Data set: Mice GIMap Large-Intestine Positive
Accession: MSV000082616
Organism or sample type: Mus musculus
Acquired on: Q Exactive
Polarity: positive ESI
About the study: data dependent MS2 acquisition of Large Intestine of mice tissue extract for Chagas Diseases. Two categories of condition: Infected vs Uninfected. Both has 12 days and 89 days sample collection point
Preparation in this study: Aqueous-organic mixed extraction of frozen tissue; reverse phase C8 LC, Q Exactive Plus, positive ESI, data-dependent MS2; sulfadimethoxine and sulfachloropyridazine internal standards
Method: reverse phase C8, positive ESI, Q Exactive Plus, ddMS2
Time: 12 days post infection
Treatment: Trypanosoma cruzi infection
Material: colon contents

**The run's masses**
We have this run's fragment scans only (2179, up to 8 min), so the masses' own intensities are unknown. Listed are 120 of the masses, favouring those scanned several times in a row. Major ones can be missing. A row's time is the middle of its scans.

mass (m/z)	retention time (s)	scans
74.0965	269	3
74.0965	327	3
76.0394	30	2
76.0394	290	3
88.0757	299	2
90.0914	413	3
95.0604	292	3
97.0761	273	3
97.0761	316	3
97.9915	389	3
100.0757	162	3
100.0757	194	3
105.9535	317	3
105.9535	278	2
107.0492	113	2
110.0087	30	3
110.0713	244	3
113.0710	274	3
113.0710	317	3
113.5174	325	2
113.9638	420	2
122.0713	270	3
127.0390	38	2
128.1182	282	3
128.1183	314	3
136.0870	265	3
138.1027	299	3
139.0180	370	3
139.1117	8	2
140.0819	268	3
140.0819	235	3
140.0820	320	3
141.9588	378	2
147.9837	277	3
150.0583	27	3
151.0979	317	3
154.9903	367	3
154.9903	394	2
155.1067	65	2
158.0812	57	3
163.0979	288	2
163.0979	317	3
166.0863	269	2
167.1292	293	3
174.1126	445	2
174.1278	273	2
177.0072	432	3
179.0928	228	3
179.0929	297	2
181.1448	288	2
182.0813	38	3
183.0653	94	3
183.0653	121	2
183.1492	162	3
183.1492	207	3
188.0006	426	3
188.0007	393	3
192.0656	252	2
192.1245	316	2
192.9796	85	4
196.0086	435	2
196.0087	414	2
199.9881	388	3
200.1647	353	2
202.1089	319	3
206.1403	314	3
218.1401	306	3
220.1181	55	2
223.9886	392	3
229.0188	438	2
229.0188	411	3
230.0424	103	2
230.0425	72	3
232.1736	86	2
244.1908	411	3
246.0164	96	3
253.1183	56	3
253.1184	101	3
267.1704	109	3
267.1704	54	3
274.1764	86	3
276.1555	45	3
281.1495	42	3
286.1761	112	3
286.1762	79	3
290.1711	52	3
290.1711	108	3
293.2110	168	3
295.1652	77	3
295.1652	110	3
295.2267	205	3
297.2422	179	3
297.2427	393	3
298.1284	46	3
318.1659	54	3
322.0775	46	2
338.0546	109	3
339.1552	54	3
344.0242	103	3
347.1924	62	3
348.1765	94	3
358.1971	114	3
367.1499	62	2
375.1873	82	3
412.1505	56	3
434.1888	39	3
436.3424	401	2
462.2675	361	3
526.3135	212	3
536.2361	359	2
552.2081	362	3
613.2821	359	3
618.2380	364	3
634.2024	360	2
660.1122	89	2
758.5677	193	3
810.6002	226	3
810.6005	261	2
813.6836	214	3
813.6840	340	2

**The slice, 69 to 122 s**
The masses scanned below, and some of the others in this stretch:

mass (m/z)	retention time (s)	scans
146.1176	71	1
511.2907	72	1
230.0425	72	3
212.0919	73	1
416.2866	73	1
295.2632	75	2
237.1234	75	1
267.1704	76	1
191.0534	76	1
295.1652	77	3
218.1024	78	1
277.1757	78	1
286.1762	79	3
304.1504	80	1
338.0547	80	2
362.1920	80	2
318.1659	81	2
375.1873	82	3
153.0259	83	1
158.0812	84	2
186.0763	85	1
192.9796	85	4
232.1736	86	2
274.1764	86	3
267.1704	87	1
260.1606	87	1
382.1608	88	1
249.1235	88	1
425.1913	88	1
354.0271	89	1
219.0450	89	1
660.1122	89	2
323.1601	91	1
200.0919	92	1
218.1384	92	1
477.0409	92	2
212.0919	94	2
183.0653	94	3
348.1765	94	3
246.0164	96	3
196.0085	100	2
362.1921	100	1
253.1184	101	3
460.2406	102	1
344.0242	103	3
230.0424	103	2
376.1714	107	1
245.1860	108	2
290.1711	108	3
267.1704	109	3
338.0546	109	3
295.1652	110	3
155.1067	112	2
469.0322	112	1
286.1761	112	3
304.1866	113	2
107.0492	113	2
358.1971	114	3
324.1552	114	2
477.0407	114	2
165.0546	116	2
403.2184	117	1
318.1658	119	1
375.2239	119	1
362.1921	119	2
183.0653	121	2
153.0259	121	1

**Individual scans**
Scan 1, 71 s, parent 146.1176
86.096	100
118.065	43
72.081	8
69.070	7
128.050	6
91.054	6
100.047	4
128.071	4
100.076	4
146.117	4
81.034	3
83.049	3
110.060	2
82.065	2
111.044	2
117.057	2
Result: Composition C7H16NO2+; not identified further.
Assigned peaks:
  69.070 = C5H9+ (C2H7NO2 lost)
  72.081 = C4H10N+ (C3H6O2 lost)
  86.096 = C5H12N+ (C2H4O2 lost)
  146.117 = C7H16NO2+ (precursor)

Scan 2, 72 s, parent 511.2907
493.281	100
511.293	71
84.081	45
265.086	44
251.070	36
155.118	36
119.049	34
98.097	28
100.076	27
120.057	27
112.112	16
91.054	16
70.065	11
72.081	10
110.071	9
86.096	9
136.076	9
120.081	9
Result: Likely formula C28H38N4O5 ([M+H]+, ion C28H39N4O5+).
Assigned peaks:
  70.065 = C4H8N+
  72.081 = C4H10N+
  84.081 = C5H10N+
  86.096 = C5H12N+
  91.054 = C7H7+
  98.097 = C6H12N+
  100.076 = C5H10NO+
  110.071 = C5H8N3+
  112.112 = C7H14N+
  119.049 = C8H7O+
  120.057 = C8H8O+•
  120.081 = C8H10N+
  136.076 = C8H10NO+
  155.118 = C8H15N2O+
  251.070 = C16H11O3+
  265.086 = C17H13O3+
  493.281 = C28H37N4O4+ (H2O lost)
  511.293 = C28H39N4O5+ (precursor)

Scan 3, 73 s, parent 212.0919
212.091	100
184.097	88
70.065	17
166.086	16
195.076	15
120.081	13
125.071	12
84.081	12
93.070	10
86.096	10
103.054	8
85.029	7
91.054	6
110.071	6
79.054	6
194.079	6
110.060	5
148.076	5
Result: Composition C10H14NO4+; not identified further.
Assigned peaks:
  70.065 = C4H8N+ (C6H6O4 lost)
  79.054 = C6H7+ (C4H7NO4 lost)
  84.081 = C5H10N+ (C5H4O4 lost)
  85.029 = C4H5O2+ (C6H9NO2 lost)
  91.054 = C7H7+ (C3H7NO4 lost)
  93.070 = C7H9+ (C3H5NO4 lost)
  103.054 = C8H7+ (C2H7NO4 lost)
  110.060 = C6H8NO+ (C4H6O3 lost)
  120.081 = C8H10N+ (C2H4O4 lost)
  148.076 = C9H10NO+ (CH2O2 + H2O lost)
  166.086 = C9H12NO2+ (CH2O2 lost)
  184.097 = C9H14NO3+ (CO lost)
  212.091 = C10H14NO4+ (precursor)

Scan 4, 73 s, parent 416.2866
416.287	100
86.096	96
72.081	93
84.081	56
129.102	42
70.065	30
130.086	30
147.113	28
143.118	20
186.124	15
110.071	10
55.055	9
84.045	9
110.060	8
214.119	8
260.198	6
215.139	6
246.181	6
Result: Likely formula C19H37N5O5 ([M+H]+, ion C19H38N5O5+).
Assigned peaks:
  55.055 = C4H7+
  70.065 = C4H8N+
  72.081 = C4H10N+
  84.045 = C4H6NO+
  84.081 = C5H10N+
  86.096 = C5H12N+
  110.060 = C6H8NO+
  110.071 = C5H8N3+
  129.102 = C6H13N2O+
  130.086 = C6H12NO2+
  143.118 = C7H15N2O+
  147.113 = C6H15N2O2+
  186.124 = C8H16N3O2+
  214.119 = C9H16N3O3+
  215.139 = C10H19N2O3+
  246.181 = C11H24N3O3+ (C8H14N2O2 lost)
  260.198 = C12H26N3O3+ (C7H12N2O2 lost)
  416.287 = C19H38N5O5+ (precursor)

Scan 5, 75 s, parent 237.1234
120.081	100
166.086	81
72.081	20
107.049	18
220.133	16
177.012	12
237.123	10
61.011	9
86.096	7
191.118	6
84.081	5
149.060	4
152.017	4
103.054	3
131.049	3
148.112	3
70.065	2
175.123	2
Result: Likely formula C12H16N2O3 ([M+H]+, ion C12H17N2O3+).
Chance of each structure for C12H16N2O3 [M+H]+:
  Ala-phe, CC(N)C(=O)NC(Cc1ccccc1)C(=O)O 0.29
  not listed 0.71
Assigned peaks:
  72.081 = C4H10N+ (C8H7NO3 lost)
  84.081 = C5H10N+ (C7H7NO3 lost)
  86.096 = C5H12N+ (C7H5NO3 lost)
  107.049 = C7H7O+ (C5H10N2O2 lost)
  120.081 = C8H10N+ (C4H7NO3 lost)
  149.060 = C9H9O2+ (C3H8N2O lost)
  166.086 = C9H12NO2+ (C3H5NO lost)
  191.118 = C11H15N2O+ (CH2O2 lost)
  237.123 = C12H17N2O3+ (precursor)

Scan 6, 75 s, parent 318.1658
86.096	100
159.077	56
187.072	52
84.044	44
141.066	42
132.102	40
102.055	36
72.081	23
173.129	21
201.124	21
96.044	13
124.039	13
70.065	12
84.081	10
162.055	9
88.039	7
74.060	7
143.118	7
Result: Likely formula C13H23N3O6 ([M+H]+, ion C13H24N3O6+).
Chance of each structure for C13H23N3O6 [M+H]+:
  Glu-Gly-Leu, CC(C)CC(NC(=O)CNC(=O)C(N)CCC(=O)O)C(=O)O 0.16
  Glu-Gly-Ile, CCC(C)C(NC(=O)CNC(=O)C(N)CCC(=O)O)C(=O)O 0.08
  not listed 0.76
Assigned peaks:
  70.065 = C4H8N+
  72.081 = C4H10N+
  74.060 = C3H8NO+
  84.044 = C4H6NO+
  84.081 = C5H10N+
  86.096 = C5H12N+
  88.039 = C3H6NO2+
  96.044 = C5H6NO+
  102.055 = C4H8NO2+
  124.039 = C6H6NO2+ (C7H18N2O4 lost)
  132.102 = C6H14NO2+ (C7H10N2O4 lost)
  141.066 = C6H9N2O2+ (C7H15NO4 lost)
  143.118 = C7H15N2O+ (C6H9NO5 lost)
  159.077 = C6H11N2O3+ (C7H13NO3 lost)
  162.055 = C9H8NO2+
  173.129 = C8H17N2O2+ (C5H7NO4 lost)
  187.072 = C7H11N2O4+ (C6H13NO2 lost)
  201.124 = C9H17N2O3+ (C4H7NO3 lost)

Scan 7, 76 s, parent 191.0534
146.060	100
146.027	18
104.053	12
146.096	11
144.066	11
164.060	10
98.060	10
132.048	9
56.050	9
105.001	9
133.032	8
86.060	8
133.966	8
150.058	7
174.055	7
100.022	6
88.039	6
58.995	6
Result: Small ions: 98.060 C5H8NO+, 88.039 C3H6NO2+, 86.060 C4H8NO+, 56.050 C3H6N+.

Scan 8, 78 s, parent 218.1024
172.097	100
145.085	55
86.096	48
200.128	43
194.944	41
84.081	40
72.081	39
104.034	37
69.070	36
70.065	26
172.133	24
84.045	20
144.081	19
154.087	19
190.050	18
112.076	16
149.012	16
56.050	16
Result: Likely formula C9H15NO5 ([M+H]+, ion C9H16NO5+).
Chance of each structure for C9H15NO5 [M+H]+:
  2-[(2-carboxyacetyl)amino]-3-methylpentanoic acid, CCC(C)C(NC(=O)CC(=O)O)C(=O)O (in silico) 0.10
  CCC(C)C(NC(=O)C(=O)CO)C(=O)O (in silico) 0.05
  not listed 0.85
Assigned peaks:
  56.050 = C3H6N+ (C6H10O5 lost)
  69.070 = C5H9+ (C4H7NO5 lost)
  70.065 = C4H8N+ (C5H8O5 lost)
  72.081 = C4H10N+ (C5H6O5 lost)
  84.045 = C4H6NO+ (C5H10O4 lost)
  84.081 = C5H10N+ (C4H6O5 lost)
  86.096 = C5H12N+ (C4H4O5 lost)
  104.034 = C3H6NO3+ (C6H10O2 lost)
  112.076 = C6H10NO+ (C3H6O4 lost)
  154.087 = C8H12NO2+ (CH2O2 + H2O lost)
  172.097 = C8H14NO3+ (CH2O2 lost)

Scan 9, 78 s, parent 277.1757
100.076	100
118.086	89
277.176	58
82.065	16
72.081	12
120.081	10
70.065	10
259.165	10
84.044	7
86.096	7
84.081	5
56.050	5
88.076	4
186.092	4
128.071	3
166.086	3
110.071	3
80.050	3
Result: Likely formula C12H24N2O5 ([M+H]+, ion C12H25N2O5+).
Assigned peaks:
  56.050 = C3H6N+
  70.065 = C4H8N+
  72.081 = C4H10N+
  82.065 = C5H8N+ (C7H17NO5 lost)
  84.044 = C4H6NO+ (C8H19NO4 lost)
  84.081 = C5H10N+ (C7H15NO5 lost)
  86.096 = C5H12N+ (C7H13NO5 lost)
  88.076 = C4H10NO+ (C8H15NO4 lost)
  100.076 = C5H10NO+ (C7H15NO4 lost)
  118.086 = C5H12NO2+ (C7H13NO3 lost)
  120.081 = C8H10N+
  259.165 = C12H23N2O4+ (H2O lost)
  277.176 = C12H25N2O5+ (precursor)

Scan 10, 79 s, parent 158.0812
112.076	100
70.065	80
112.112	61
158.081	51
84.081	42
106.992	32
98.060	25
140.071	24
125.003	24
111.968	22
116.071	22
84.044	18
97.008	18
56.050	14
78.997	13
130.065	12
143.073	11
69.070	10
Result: Composition C7H12NO3+; not identified further.
Assigned peaks:
  56.050 = C3H6N+ (C4H6O3 lost)
  69.070 = C5H9+ (C2H3NO3 lost)
  70.065 = C4H8N+ (C3H4O3 lost)
  84.044 = C4H6NO+ (C3H6O2 lost)
  84.081 = C5H10N+ (C2H2O3 lost)
  98.060 = C5H8NO+ (C2H4O2 lost)
  112.076 = C6H10NO+ (CH2O2 lost)
  116.071 = C5H10NO2+ (C2H2O lost)
  140.071 = C7H10NO2+ (H2O lost)
  158.081 = C7H12NO3+ (precursor)

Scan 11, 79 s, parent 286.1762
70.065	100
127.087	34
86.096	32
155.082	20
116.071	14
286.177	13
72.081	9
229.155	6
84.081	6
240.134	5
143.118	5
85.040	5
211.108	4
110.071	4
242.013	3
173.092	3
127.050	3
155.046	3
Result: Likely formula C13H23N3O4 ([M+H]+, ion C13H24N3O4+).
Chance of each structure for C13H23N3O4 [M+H]+:
  Gly-Pro-Ile, CCC(C)C(NC(=O)C1CCCN1C(=O)CN)C(=O)O 0.16
  Gly-Pro-Leu, CC(C)CC(NC(=O)C1CCCN1C(=O)CN)C(=O)O 0.10
  not listed 0.74
Assigned peaks:
  70.065 = C4H8N+
  72.081 = C4H10N+
  84.081 = C5H10N+
  85.040 = C3H5N2O+
  86.096 = C5H12N+
  110.071 = C5H8N3+ (C8H16O4 lost)
  116.071 = C5H10NO2+ (C8H14N2O2 lost)
  127.087 = C6H11N2O+ (C7H13NO3 lost)
  143.118 = C7H15N2O+ (C6H9NO3 lost)
  155.082 = C7H11N2O2+ (C6H13NO2 lost)
  211.108 = C10H15N2O3+ (C3H9NO lost)
  229.155 = C11H21N2O3+ (C2H3NO lost)
  240.134 = C11H18N3O3+ (C2H6O lost)
  286.177 = C13H24N3O4+ (precursor)

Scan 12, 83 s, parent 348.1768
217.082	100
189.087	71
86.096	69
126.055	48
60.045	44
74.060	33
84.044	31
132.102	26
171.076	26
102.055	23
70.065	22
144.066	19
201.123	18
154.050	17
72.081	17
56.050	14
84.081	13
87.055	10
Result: Likely formula C14H25N3O7 ([M+H]+, ion C14H26N3O7+).
Assigned peaks:
  56.050 = C3H6N+
  60.045 = C2H6NO+
  70.065 = C4H8N+
  72.081 = C4H10N+
  74.060 = C3H8NO+
  84.044 = C4H6NO+
  84.081 = C5H10N+
  86.096 = C5H12N+
  87.055 = C3H7N2O+
  102.055 = C4H8NO2+
  126.055 = C6H8NO2+
  132.102 = C6H14NO2+
  144.066 = C6H10NO3+
  154.050 = C7H8NO3+ (C7H18N2O4 lost)
  171.076 = C7H11N2O3+ (C7H15NO4 lost)
  189.087 = C7H13N2O4+ (C7H13NO3 lost)
  201.123 = C9H17N2O3+ (C5H9NO4 lost)
  217.082 = C8H13N2O5+ (C6H13NO2 lost)

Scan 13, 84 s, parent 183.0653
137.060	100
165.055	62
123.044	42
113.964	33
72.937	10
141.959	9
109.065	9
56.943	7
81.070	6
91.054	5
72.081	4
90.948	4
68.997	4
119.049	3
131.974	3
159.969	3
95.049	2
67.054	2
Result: Likely formula C9H10O4 ([M+H]+, ion C9H11O4+).
Chance of each structure for C9H10O4 [M+H]+:
  3,5-Dihydroxyphenylpropionoic acid, O=C(O)CCc1cc(O)cc(O)c1 0.49
  Dictyofuran A, Cc1cc2c(o1)CC(O)C(O)C2=O 0.04
  not listed 0.47
Assigned peaks:
  81.070 = C6H9+ (C3H2O4 lost)
  91.054 = C7H7+ (C2H4O4 lost)
  109.065 = C7H9O+ (C2H2O3 lost)
  123.044 = C7H7O2+ (C2H4O2 lost)
  137.060 = C8H9O2+ (CH2O2 lost)
  165.055 = C9H9O3+ (H2O lost)

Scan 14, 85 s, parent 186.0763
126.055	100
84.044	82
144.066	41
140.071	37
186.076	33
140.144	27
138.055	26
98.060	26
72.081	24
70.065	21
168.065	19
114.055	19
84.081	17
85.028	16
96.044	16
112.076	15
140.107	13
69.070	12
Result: Composition C8H12NO4+; not identified further.
Assigned peaks:
  69.070 = C5H9+ (C3H3NO4 lost)
  70.065 = C4H8N+ (C4H4O4 lost)
  72.081 = C4H10N+ (C4H2O4 lost)
  84.044 = C4H6NO+ (C4H6O3 lost)
  84.081 = C5H10N+ (C3H2O4 lost)
  85.028 = C4H5O2+ (C4H7NO2 lost)
  96.044 = C5H6NO+ (C3H6O3 lost)
  98.060 = C5H8NO+ (C3H4O3 lost)
  112.076 = C6H10NO+ (C2H2O3 lost)
  114.055 = C5H8NO2+ (C3H4O2 lost)
  126.055 = C6H8NO2+ (C2H4O2 lost)
  138.055 = C7H8NO2+ (CH4O2 lost)
  140.071 = C7H10NO2+ (CH2O2 lost)
  144.066 = C6H10NO3+ (C2H2O lost)
  168.065 = C8H10NO3+ (H2O lost)
  186.076 = C8H12NO4+ (precursor)

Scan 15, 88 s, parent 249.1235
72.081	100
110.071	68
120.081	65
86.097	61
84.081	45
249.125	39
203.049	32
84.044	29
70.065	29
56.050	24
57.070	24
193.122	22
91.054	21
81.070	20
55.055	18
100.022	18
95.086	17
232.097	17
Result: Tentative composition C13H17N2O3+.
Assigned peaks:
  55.055 = C4H7+ (C9H10N2O3 lost)
  56.050 = C3H6N+ (C10H11NO3 lost)
  57.070 = C4H9+ (C9H8N2O3 lost)
  70.065 = C4H8N+ (C9H9NO3 lost)
  72.081 = C4H10N+ (C9H7NO3 lost)
  81.070 = C6H9+ (C7H8N2O3 lost)
  84.044 = C4H6NO+ (C9H11NO2 lost)
  84.081 = C5H10N+ (C8H7NO3 lost)
  86.097 = C5H12N+ (C8H5NO3 lost)
  91.054 = C7H7+ (C6H10N2O3 lost)
  95.086 = C7H11+ (C6H6N2O3 lost)
  120.081 = C8H10N+ (C5H7NO3 lost)
  193.122 = C12H17O2+ (CN2O lost)
  232.097 = C13H14NO3+ (NH3 lost)
  249.125 = C13H17N2O3+ (precursor)

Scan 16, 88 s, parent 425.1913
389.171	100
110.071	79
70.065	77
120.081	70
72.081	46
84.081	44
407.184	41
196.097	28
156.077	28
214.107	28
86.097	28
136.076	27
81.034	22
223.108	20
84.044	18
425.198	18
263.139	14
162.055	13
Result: Likely formula C20H28N2O8 ([M+H]+, ion C20H29N2O8+).
Chance of each structure for C20H28N2O8 [M+H]+:
  O=C(O)C(Cc1ccccc1)NC(=O)C1CCCN1CC(=O)C(O)C(O)C(O)CO (in silico) 0.12
  O=C(O)C(Cc1ccccc1)NC(=O)C1CCCN1CC1(O)OC(CO)C(O)C1O (in silico) 0.07
  not listed 0.81
Assigned peaks:
  70.065 = C4H8N+
  72.081 = C4H10N+
  81.034 = C5H5O+
  84.044 = C4H6NO+
  84.081 = C5H10N+
  86.097 = C5H12N+
  120.081 = C8H10N+
  136.076 = C8H10NO+
  162.055 = C9H8NO2+
  196.097 = C10H14NO3+
  214.107 = C10H16NO4+
  223.108 = C11H15N2O3+
  263.139 = C14H19N2O3+ (C6H10O5 lost)
  389.171 = C20H25N2O6+ (2 H2O lost)

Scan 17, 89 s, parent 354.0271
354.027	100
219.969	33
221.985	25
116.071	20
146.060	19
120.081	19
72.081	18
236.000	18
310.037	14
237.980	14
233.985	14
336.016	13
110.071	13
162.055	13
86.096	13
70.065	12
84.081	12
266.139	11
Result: Reads as iron adduct ion (FeC13H16NO7+).

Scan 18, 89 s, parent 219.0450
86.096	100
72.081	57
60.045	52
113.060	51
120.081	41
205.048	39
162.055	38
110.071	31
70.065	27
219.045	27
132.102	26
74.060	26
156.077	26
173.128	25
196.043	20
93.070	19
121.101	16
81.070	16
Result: Small ions: 113.060 C6H9O2+, 81.070 C6H9+, 74.060 C3H8NO+, 72.081 C4H10N+, 70.065 C4H8N+, 60.045 C2H6NO+. Commonly read as 70.065 (proline immonium), though other structures fit.

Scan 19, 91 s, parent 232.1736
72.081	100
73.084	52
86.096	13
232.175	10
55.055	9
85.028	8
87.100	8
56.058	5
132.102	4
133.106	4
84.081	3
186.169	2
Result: Likely formula C11H22N2O3 ([M+H]+, ion C11H23N2O3+). The selected precursor is its M+1 isotope peak.

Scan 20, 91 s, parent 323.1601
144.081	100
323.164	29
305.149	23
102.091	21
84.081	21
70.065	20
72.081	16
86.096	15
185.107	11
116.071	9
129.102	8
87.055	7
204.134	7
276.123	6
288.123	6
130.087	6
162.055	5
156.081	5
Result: Likely formula C16H22N2O5 ([M+H]+, ion C16H23N2O5+).
Assigned peaks:
  70.065 = C4H8N+
  72.081 = C4H10N+
  84.081 = C5H10N+
  86.096 = C5H12N+
  87.055 = C3H7N2O+
  102.091 = C5H12NO+
  116.071 = C5H10NO2+
  129.102 = C6H13N2O+ (C10H10O4 lost)
  130.087 = C6H12NO2+ (C10H11NO3 lost)
  144.081 = C10H10N+ (C6H13NO5 lost)
  156.081 = C11H10N+ (C5H13NO5 lost)
  162.055 = C9H8NO2+ (C7H15NO3 lost)
  185.107 = C12H13N2+ (C4H10O5 lost)
  276.123 = C15H18NO4+ (CH5NO lost)
  288.123 = C16H18NO4+ (H2O + NH3 lost)
  305.149 = C16H21N2O4+ (H2O lost)
  323.164 = C16H23N2O5+ (precursor)

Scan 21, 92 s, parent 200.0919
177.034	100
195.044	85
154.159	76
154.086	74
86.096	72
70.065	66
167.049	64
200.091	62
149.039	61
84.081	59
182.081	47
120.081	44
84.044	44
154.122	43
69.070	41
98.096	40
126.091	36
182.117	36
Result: Composition C9H14NO4+; not identified further. This scan alone may not settle the call.
Assigned peaks:
  69.070 = C5H9+ (C4H5NO4 lost)
  70.065 = C4H8N+ (C5H6O4 lost)
  84.044 = C4H6NO+ (C5H8O3 lost)
  84.081 = C5H10N+ (C4H4O4 lost)
  86.096 = C5H12N+ (C4H2O4 lost)
  98.096 = C6H12N+ (C3H2O4 lost)
  120.081 = C8H10N+ (CH4O4 lost)
  126.091 = C7H12NO+ (C2H2O3 lost)
  154.086 = C8H12NO2+ (CH2O2 lost)
  182.081 = C9H12NO3+ (H2O lost)
  200.091 = C9H14NO4+ (precursor)

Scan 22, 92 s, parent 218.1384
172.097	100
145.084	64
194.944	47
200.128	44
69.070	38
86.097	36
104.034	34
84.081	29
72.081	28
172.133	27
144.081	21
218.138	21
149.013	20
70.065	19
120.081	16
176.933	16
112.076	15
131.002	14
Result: Composition C10H20NO4+; not identified further.
Assigned peaks:
  69.070 = C5H9+ (C5H11NO4 lost)
  70.065 = C4H8N+ (C6H12O4 lost)
  72.081 = C4H10N+ (C6H10O4 lost)
  84.081 = C5H10N+ (C5H10O4 lost)
  86.097 = C5H12N+ (C5H8O4 lost)
  104.034 = C3H6NO3+ (C7H14O lost)
  112.076 = C6H10NO+ (C4H10O3 lost)
  120.081 = C8H10N+
  172.097 = C8H14NO3+ (C2H6O lost)
  172.133 = C9H18NO2+ (CH2O2 lost)
  200.128 = C10H18NO3+ (H2O lost)
  218.138 = C10H20NO4+ (precursor)

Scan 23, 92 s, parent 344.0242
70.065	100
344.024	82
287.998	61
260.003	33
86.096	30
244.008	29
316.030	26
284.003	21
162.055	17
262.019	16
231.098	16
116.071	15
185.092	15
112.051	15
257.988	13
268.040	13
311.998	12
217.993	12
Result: Losses from the precursor: CO to 316.030, CH4O to 311.998, C2H4O2 to 284.003. Tentative formulas, best first: C12H15BrN3O4+, score 0.62. Top candidate: [M+H]+ of C12H14BrN3O4. Assuming C12H15BrN3O4+: peaks explained: 316.030 C11H15BrN3O3+, 311.998 C11H11BrN3O3+, 287.998 C9H11BrN3O3+, 284.003 C10H11BrN3O2+, 262.019 C8H13BrN3O2+, 260.003 C8H11BrN3O2+, 257.988 C8H9BrN3O2+, 244.008 C8H11BrN3O+, 217.993 C6H9BrN3O+, 185.092 C8H13N2O3+, 162.055 C9H8NO2+, 116.071 C5H10NO2+, 112.051 C4H6N3O+, 86.096 C5H12N+, 70.065 C4H8N+.

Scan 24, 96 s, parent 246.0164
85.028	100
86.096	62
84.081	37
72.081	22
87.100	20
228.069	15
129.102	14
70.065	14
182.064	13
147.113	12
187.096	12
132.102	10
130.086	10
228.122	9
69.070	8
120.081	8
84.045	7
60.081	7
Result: Small ions: 85.028 C4H5O2+, 84.045 C4H6NO+, 70.065 C4H8N+. Commonly read as 85.028 (the acylcarnitine marker), though other structures fit.

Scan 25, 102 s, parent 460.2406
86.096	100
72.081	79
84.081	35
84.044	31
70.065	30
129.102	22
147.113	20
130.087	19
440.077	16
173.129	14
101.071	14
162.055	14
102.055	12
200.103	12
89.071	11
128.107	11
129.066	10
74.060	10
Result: Likely formula C19H33N5O8 ([M+H]+, ion C19H34N5O8+).
Assigned peaks:
  70.065 = C4H8N+
  72.081 = C4H10N+
  74.060 = C3H8NO+
  84.044 = C4H6NO+
  84.081 = C5H10N+
  86.096 = C5H12N+
  89.071 = C3H9N2O+
  101.071 = C4H9N2O+
  102.055 = C4H8NO2+
  128.107 = C7H14NO+
  129.066 = C5H9N2O2+
  129.102 = C6H13N2O+
  130.087 = C6H12NO2+
  147.113 = C6H15N2O2+
  162.055 = C9H8NO2+
  173.129 = C8H17N2O2+
  200.103 = C8H14N3O3+

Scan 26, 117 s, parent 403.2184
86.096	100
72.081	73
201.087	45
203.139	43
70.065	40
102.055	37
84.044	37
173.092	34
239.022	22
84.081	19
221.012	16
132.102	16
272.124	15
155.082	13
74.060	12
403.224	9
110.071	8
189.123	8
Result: Likely formula C17H30N4O7 ([M+H]+, ion C17H31N4O7+).
Assigned peaks:
  70.065 = C4H8N+
  72.081 = C4H10N+
  74.060 = C3H8NO+
  84.044 = C4H6NO+
  84.081 = C5H10N+
  86.096 = C5H12N+
  102.055 = C4H8NO2+
  110.071 = C5H8N3+
  132.102 = C6H14NO2+
  155.082 = C7H11N2O2+
  173.092 = C7H13N2O3+
  189.123 = C8H17N2O3+
  201.087 = C8H13N2O4+
  203.139 = C9H19N2O3+
  272.124 = C11H18N3O5+ (C6H13NO2 lost)

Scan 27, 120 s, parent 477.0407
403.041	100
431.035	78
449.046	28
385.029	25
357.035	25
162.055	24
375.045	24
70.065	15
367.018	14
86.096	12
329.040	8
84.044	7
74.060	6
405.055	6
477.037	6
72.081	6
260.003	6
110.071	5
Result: Losses from the precursor: CO to 449.046, CH2O2 to 431.035, C2H2O3 to 403.041. Tentative formulas, best first: C19H13N2O13+, score 0.89. Assuming C19H13N2O13+: peaks explained: 449.046 C18H13N2O12+, 431.035 C18H11N2O11+, 403.041 C17H11N2O10+, 385.029 C17H9N2O9+, 375.045 C16H11N2O9+, 357.035 C16H9N2O8+, 329.040 C15H9N2O7+, 260.003 C8H6NO9+, 162.055 C9H8NO2+.

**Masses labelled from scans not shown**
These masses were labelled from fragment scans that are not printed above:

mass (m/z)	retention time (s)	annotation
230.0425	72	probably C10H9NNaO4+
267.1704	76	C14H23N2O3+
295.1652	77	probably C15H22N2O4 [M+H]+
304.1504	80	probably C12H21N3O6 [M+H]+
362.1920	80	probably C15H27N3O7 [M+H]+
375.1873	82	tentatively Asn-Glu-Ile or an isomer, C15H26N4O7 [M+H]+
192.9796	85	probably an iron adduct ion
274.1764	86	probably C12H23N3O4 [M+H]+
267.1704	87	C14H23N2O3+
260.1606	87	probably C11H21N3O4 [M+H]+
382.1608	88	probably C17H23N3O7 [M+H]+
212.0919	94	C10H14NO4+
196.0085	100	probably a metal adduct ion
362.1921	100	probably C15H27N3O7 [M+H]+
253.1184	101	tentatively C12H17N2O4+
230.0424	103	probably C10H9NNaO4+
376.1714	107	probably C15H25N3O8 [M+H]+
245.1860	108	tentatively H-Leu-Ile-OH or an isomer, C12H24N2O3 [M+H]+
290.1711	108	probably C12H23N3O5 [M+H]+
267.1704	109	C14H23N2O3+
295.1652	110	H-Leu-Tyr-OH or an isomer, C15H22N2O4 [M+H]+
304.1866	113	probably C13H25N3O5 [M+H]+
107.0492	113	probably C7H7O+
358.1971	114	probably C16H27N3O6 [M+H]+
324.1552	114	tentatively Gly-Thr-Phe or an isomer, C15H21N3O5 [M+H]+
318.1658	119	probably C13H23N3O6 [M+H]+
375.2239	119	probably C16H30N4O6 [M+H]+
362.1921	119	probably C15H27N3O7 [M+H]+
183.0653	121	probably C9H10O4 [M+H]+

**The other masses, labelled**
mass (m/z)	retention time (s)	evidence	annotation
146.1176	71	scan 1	C7H16NO2+
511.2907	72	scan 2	probably C28H38N4O5 [M+H]+
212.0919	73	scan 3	C10H14NO4+
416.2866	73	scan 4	probably C19H37N5O5 [M+H]+
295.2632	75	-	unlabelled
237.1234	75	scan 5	probably C12H16N2O3 [M+H]+
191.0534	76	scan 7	unlabelled
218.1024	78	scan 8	probably C9H15NO5 [M+H]+
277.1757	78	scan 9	probably C12H24N2O5 [M+H]+
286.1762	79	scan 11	probably C13H23N3O4 [M+H]+
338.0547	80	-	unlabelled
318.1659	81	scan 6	probably C13H23N3O6 [M+H]+
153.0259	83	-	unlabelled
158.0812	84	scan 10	C7H12NO3+
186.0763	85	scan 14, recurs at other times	C8H12NO4+ (perhaps background, or a peak's tail)
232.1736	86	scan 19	perhaps an isotope peak of C11H23N2O3+
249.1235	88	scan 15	tentatively C13H17N2O3+
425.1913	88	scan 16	probably C20H28N2O8 [M+H]+
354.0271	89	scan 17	probably an iron adduct ion
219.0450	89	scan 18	unlabelled
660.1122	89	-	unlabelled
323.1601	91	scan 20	probably C16H22N2O5 [M+H]+
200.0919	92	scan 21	probably C9H14NO4+
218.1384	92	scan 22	C10H20NO4+
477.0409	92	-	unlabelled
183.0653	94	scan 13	probably C9H10O4 [M+H]+
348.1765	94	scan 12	probably C14H25N3O7 [M+H]+
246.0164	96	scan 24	unlabelled
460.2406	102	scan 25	probably C19H33N5O8 [M+H]+
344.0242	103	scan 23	unlabelled
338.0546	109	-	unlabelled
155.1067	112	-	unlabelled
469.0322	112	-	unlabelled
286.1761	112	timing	probably [M+H-H2O]+ of the molecule that gives 304.1866 (C13H25N3O5)
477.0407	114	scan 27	unlabelled
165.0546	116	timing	probably [M+H-H2O]+ of the molecule that gives 183.0653 (C9H10O4)
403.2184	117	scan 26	probably C17H30N4O7 [M+H]+
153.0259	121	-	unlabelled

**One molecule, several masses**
- At 113 s, 2 masses probably come from one molecule, C13H25N3O5: 304.1866 [M+H]+ and 286.1761 [M+H-H2O]+.
- At 121 s, 2 masses probably come from one molecule, C9H10O4: 183.0653 [M+H]+ and 165.0546 [M+H-H2O]+.